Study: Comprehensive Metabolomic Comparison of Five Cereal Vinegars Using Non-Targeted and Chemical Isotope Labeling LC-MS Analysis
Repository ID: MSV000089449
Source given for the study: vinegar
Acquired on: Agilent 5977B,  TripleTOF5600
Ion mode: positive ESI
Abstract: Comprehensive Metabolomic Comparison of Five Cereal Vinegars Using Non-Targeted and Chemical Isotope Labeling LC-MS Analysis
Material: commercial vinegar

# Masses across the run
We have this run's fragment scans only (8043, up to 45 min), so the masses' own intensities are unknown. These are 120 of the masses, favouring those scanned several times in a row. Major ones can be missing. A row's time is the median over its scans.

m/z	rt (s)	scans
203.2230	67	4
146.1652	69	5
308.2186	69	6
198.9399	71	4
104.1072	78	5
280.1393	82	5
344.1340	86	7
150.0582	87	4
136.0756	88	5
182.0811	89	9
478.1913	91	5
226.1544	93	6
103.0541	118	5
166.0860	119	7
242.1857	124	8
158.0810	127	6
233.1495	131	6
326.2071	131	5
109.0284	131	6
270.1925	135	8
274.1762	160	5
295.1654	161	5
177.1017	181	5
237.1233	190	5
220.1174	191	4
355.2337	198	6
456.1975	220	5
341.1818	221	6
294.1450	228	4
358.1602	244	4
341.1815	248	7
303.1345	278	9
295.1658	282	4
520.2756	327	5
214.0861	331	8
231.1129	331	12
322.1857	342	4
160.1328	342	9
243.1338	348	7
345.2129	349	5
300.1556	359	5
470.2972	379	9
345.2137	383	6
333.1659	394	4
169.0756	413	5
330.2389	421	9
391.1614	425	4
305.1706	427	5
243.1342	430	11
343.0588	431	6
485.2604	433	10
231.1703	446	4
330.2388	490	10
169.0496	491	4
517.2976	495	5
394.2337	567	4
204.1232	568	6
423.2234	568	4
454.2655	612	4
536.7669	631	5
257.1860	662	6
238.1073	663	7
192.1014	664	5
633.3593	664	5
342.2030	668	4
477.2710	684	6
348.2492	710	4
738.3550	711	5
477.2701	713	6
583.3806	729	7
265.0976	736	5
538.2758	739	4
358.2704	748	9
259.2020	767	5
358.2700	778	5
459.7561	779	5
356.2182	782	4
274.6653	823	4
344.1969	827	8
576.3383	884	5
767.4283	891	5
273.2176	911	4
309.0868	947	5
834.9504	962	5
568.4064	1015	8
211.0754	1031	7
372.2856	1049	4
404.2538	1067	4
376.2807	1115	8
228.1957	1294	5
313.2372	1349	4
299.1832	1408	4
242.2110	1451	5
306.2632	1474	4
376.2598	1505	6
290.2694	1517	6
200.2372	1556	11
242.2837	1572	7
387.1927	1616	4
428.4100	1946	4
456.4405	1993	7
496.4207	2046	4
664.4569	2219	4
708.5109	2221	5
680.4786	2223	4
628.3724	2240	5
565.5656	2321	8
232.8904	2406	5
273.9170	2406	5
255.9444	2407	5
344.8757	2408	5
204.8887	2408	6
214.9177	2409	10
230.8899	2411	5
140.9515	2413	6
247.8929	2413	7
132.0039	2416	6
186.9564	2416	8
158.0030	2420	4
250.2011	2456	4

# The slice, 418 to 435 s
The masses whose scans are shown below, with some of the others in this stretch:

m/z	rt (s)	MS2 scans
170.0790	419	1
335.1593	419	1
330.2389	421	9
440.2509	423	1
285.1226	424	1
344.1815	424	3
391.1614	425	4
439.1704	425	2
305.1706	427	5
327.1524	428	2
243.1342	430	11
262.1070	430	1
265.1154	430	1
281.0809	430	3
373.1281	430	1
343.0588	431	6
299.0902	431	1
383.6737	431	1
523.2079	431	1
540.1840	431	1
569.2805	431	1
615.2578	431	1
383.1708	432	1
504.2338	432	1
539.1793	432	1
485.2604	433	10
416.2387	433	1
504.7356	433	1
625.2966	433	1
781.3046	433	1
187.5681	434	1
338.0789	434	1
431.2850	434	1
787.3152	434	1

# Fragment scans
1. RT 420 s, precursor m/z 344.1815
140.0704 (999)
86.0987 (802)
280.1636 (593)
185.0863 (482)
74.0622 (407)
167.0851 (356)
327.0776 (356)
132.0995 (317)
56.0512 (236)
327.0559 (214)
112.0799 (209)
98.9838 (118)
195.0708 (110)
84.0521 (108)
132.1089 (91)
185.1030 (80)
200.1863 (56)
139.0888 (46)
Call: Composition C15H26N3O6+; not identified further. A better scan would help confirm this. Much of the strong signal is not assigned to this ion.

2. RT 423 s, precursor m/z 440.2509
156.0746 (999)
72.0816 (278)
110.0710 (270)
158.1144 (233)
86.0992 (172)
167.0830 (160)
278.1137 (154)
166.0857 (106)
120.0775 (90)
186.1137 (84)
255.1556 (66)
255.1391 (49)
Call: By mass alone: 110.0710 C5H8N3+, 72.0816 C4H10N+.

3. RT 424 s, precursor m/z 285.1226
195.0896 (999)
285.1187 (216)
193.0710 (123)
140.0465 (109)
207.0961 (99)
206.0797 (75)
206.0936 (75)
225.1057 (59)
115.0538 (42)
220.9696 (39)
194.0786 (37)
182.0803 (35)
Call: Ion C16H17N2O3+, likely [M+H]+ of C16H16N2O3; structure open. Confidence 0.71.
Peaks:
195.0896 C10H13NO3+•
140.0465 C7H8O3+•
115.0538 C9H7+ (loss of C7H10N2O3)

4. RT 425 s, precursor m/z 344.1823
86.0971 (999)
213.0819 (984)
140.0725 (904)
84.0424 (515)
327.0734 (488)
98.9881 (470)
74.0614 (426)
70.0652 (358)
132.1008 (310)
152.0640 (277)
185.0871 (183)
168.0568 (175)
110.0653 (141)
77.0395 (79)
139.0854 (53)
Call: Ion formula probably C15H26N3O6+. A better scan would help confirm this. Much of the strong signal is not assigned to this ion.

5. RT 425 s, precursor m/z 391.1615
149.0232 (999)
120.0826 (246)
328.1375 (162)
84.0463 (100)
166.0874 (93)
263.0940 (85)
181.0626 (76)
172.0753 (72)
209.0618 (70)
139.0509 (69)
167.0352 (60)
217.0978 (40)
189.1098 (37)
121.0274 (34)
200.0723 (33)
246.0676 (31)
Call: By mass alone: 166.0874 C9H12NO2+. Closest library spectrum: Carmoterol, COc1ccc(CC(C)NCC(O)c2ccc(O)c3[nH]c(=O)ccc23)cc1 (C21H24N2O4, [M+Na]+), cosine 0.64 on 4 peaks; too weak to name it.

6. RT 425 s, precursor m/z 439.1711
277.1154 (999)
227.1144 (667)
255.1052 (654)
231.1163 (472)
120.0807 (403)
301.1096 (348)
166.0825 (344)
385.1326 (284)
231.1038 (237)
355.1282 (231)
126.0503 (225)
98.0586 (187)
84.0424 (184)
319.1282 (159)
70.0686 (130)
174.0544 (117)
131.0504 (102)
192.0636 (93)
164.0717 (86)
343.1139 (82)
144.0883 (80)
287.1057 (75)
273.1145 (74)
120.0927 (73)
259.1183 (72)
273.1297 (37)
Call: Ion formula probably C20H27N2O9+. Confidence 0.58.
Peaks:
355.1282 C19H19N2O5+
343.1139 C14H19N2O8+ (loss of C6H8O)
319.1282 C16H19N2O5+ (loss of C4H8O4)
259.1183 C12H19O6+ (loss of C8H8N2O3)
255.1052 C19H13N+•
231.1163 C18H15+
231.1038 C17H13N+•
227.1144 C11H17NO4+•
174.0544 C10H8NO2+
164.0717 C9H10NO2+
131.0504 C9H7O+
120.0807 C8H10N+

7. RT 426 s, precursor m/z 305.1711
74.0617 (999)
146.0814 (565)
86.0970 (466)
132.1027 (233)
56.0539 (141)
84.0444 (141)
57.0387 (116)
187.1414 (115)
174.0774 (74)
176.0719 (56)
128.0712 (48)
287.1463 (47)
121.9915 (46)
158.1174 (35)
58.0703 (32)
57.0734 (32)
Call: By mass alone: 146.0814 C6H12NO3+, 132.1027 C6H14NO2+, 86.0970 C5H12N+, 84.0444 C4H6NO+.

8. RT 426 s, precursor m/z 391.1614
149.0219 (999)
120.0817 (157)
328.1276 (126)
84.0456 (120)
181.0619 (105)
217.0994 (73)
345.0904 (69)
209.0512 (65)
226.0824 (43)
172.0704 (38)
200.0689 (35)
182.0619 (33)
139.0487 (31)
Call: By mass alone: 120.0817 C8H10N+. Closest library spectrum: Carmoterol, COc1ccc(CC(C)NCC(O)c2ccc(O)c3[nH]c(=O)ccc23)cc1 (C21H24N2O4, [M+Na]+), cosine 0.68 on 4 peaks; too weak to name it.

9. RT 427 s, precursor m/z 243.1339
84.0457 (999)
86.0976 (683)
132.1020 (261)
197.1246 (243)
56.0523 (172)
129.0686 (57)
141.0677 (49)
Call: Ion formula probably C11H19N2O4+. The call may need more than this one scan.

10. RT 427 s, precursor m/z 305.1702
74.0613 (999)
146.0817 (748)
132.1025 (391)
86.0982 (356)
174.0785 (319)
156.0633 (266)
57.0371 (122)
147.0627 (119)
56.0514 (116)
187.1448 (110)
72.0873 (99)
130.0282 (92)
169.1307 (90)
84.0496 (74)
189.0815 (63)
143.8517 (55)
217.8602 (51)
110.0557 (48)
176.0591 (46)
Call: By mass alone: 146.0817 C6H12NO3+, 132.1025 C6H14NO2+.

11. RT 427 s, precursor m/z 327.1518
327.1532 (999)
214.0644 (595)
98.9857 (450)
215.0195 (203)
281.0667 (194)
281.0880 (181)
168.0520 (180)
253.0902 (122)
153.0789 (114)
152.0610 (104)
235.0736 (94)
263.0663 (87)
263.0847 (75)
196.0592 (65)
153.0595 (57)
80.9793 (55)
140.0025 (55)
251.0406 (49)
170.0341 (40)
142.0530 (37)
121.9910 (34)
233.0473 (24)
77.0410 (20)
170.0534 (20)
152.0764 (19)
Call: Composition C13H24N2NaO6+; not identified further. This ion alone may not settle the call.

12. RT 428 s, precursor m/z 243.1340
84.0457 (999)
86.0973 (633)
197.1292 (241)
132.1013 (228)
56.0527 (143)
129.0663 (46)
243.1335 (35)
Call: Composition C11H19N2O4+; not identified further.

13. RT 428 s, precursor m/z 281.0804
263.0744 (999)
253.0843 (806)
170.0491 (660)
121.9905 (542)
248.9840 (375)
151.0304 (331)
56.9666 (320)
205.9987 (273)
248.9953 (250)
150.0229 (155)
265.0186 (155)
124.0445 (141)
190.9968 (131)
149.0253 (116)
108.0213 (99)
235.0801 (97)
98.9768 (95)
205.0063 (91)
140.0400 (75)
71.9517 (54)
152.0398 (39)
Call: Ion formula probably C17H13O4+. This ion alone may not settle the call. Much of the strong signal is not assigned to this ion.

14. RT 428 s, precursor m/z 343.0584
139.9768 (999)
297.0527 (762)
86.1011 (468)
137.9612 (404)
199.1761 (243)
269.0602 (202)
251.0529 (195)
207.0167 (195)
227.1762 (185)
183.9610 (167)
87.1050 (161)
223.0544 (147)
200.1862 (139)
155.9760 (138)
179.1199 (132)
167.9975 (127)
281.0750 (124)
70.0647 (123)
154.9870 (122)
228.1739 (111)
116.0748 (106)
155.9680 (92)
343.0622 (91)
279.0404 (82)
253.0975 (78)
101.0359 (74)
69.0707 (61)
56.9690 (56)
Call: Mass differences fit CH2O2 to 297.0527, C2H2O3 to 269.0602. By mass alone: 70.0647 C4H8N+, 69.0707 C5H9+.

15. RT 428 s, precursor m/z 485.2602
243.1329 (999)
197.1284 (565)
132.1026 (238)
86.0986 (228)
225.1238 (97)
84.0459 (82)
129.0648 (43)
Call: Ion formula probably C22H37N4O8+. The call may need more than this one scan.

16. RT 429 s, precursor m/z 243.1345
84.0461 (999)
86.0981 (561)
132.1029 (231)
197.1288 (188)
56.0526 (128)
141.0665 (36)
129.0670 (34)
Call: Mass differences fit CH2O2 to 197.1288. By mass alone: 132.1029 C6H14NO2+.

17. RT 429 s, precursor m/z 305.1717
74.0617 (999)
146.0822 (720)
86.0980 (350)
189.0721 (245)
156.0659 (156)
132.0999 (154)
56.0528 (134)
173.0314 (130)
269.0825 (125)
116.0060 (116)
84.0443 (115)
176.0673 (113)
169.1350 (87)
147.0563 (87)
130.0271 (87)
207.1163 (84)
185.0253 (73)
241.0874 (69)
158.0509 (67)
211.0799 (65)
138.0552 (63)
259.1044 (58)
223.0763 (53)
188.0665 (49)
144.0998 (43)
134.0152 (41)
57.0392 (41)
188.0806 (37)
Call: By mass alone: 156.0659 C7H10NO3+, 146.0822 C6H12NO3+, 84.0443 C4H6NO+.

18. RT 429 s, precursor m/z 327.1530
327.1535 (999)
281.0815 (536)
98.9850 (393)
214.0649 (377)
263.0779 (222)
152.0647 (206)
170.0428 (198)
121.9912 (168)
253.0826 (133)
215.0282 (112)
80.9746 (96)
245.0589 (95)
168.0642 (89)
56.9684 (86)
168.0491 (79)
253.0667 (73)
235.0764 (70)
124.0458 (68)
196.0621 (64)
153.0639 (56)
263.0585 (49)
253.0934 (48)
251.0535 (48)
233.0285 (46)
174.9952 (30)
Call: Ion formula probably C13H24N2NaO6+. This ion alone may not settle the call.

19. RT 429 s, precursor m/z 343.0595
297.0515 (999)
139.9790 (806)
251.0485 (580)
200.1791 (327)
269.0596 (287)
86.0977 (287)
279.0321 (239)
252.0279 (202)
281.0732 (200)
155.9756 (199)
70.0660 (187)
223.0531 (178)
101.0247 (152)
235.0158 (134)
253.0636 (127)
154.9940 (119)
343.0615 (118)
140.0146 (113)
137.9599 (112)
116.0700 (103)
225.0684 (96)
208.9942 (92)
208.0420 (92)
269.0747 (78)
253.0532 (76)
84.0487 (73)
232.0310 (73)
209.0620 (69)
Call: Mass differences fit C2H2O3 to 269.0596. By mass alone: 116.0700 C5H10NO2+, 70.0660 C4H8N+.

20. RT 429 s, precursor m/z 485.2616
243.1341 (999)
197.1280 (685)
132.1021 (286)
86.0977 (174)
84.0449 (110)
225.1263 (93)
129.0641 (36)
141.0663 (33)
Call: Ion formula probably C22H37N4O8+. Confidence 0.90.
Peaks:
243.1341 C11H19N2O4+
197.1280 C10H17N2O2+
132.1021 C6H14NO2+
84.0449 C4H6NO+

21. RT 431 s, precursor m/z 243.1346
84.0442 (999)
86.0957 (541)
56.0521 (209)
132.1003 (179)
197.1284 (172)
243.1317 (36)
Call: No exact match. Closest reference: Pyroglutamylvaline, CC(C)C(NC(=O)C1CCC(=O)N1)C(=O)O ([M+H]+ 229.1183), shifted by +14.0157 (+CH2). So [M+H]+ of C11H18N2O4. Reads as one more CH2 (methylated form or homolog). The formula is firmer than the structure.
Peaks:
243.1317 C11H19N2O4+ precursor
197.1284 C10H17N2O2+ (loss of CH2O2)
86.0957 C5H12N+ (loss of C6H7NO4)
84.0442 C4H6NO+ (loss of C7H13NO3)

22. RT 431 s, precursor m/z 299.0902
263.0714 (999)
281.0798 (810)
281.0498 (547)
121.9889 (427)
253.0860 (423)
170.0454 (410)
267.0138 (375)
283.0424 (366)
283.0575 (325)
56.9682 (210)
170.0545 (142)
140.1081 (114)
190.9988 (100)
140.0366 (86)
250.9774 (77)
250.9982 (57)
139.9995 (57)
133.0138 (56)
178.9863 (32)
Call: Ion formula probably C17H15O5+.

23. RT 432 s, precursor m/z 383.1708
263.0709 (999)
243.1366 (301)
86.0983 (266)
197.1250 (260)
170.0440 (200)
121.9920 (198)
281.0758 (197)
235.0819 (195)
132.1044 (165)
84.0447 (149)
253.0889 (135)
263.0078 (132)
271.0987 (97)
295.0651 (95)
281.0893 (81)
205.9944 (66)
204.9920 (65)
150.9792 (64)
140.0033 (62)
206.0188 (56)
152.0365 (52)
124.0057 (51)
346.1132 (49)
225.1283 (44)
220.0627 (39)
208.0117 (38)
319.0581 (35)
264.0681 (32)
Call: Ion formula probably C20H23N4O4+. Confidence 0.58.
Peaks:
271.0987 C17H11N4+
263.0709 C17H11O3+ (loss of C3H12N4O)
253.0889 C19H11N+•
243.1366 C14H17N3O+•
235.0819 C10H11N4O3+ (loss of C10H12O)
225.1283 C16H17O+ (loss of C4H6N4O3)
170.0440 C5H6N4O3+•
84.0447 C4H6NO+

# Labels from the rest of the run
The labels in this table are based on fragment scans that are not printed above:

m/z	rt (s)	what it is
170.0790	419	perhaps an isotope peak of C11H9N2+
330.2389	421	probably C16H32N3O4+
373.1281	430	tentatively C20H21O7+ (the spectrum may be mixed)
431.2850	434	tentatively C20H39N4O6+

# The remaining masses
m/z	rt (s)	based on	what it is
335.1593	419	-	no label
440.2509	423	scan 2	no label
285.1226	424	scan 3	probably C16H16N2O3 [M+H]+
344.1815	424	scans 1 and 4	probably C15H26N3O6+ (the spectrum may be mixed)
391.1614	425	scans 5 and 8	no label
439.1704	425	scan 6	tentatively C20H27N2O9+
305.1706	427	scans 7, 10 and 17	no label
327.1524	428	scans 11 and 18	probably C13H24N2NaO6+
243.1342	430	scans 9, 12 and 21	probably C11H18N2O4 [M+H]+
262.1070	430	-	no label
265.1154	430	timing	probably [M+Na]+ of the molecule that gives 243.1342 (C11H18N2O4)
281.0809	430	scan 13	tentatively C17H13O4+ (the spectrum may be mixed)
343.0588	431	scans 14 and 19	no label
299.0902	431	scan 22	tentatively C17H15O5+
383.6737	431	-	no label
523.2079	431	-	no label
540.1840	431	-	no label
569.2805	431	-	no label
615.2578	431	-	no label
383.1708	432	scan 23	tentatively C20H23N4O4+
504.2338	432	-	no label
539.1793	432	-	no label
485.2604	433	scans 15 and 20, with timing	probably [2M+H]+ of the molecule that gives 243.1342 (C11H18N2O4)
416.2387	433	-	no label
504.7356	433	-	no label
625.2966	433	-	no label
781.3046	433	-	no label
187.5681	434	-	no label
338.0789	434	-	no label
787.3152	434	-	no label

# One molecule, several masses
- At 430 s, 3 masses probably come from one molecule, C11H18N2O4: 243.1342 [M+H]+, 265.1154 [M+Na]+ and 485.2604 [2M+H]+.